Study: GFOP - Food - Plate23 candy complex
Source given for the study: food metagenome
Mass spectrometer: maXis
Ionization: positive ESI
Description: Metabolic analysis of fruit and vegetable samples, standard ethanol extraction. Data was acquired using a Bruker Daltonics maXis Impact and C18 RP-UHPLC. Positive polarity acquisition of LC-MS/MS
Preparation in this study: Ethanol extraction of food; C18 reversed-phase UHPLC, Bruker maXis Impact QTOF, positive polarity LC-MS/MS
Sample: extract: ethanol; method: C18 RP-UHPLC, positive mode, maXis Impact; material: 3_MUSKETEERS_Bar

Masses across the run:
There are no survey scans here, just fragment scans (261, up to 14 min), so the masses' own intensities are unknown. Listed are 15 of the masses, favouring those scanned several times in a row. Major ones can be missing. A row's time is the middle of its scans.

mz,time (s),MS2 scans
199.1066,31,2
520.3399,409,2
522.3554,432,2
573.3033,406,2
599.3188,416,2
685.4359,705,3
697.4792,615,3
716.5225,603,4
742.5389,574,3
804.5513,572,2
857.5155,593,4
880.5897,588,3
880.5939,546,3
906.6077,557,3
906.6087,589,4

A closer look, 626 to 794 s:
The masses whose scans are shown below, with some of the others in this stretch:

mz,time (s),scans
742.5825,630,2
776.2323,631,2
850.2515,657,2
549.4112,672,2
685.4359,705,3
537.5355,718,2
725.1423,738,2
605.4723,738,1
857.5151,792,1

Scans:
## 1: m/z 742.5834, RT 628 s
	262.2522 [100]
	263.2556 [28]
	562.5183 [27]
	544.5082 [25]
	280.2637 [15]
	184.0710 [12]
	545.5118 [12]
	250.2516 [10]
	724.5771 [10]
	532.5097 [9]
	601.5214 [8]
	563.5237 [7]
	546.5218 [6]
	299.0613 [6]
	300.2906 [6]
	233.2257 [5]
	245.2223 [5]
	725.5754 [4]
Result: C42H80NO9+; most likely C42H79NO9 as [M+H]+. No structure assigned. Confidence 0.98. Likely class: Sphingolipids.
Annotated peaks: 233.2257: C17H29+ | 245.2223: C18H29+ | 250.2516: C17H32N+ | 262.2522: C18H32N+ | 544.5082: C36H66NO2+ | 546.5218: C36H68NO2+ | 562.5183: C36H68NO3+

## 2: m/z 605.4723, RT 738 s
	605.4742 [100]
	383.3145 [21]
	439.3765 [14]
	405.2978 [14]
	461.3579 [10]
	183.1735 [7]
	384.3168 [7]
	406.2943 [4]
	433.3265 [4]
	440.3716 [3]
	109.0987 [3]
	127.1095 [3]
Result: C35H66NaO6+; most likely C35H66O6 as [M+Na]+. No structure assigned. Confidence 1.00. Likely class: Glycerolipids.
Annotated peaks: 127.1095: C8H15O+ | 183.1735: C12H23O+ | 383.3145: C23H43O4+ | 433.3265: C25H46NaO4+ | 439.3765: C27H51O4+ | 461.3579: C27H50NaO4+ | 605.4742: C35H66NaO6+ precursor

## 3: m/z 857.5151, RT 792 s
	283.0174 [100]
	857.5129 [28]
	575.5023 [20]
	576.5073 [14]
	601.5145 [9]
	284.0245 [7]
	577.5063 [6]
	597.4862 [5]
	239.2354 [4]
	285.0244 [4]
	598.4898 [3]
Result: C43H79NaO13P+; most likely C43H79O13P as [M+Na]+. No structure assigned. Confidence 0.99. Likely class: Glycerophospholipids.
Annotated peaks: 575.5023: C37H67O4+ | 597.4862: C39H65O4+ | 857.5129: C43H79NaO13P+ precursor

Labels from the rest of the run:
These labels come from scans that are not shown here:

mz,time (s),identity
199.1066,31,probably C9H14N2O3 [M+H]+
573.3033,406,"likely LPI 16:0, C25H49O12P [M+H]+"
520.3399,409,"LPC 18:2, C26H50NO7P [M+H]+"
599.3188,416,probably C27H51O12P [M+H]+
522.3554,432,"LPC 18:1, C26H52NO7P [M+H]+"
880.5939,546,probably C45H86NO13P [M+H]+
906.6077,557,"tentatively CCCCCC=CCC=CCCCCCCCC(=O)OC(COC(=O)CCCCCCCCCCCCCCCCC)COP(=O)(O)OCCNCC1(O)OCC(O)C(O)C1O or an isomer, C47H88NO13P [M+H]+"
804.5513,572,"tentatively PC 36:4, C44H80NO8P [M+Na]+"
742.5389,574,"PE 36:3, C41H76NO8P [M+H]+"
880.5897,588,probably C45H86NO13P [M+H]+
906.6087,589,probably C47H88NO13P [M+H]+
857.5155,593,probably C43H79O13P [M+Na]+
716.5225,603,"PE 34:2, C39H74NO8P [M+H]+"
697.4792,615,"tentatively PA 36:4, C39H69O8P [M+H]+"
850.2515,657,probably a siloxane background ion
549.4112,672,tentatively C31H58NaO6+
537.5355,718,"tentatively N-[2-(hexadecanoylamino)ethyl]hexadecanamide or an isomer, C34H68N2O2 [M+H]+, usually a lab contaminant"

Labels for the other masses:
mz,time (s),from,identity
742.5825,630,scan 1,probably C42H79NO9 [M+H]+
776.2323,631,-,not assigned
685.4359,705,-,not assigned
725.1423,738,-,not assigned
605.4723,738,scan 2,probably C35H66O6 [M+Na]+
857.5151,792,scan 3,probably C43H79O13P [M+Na]+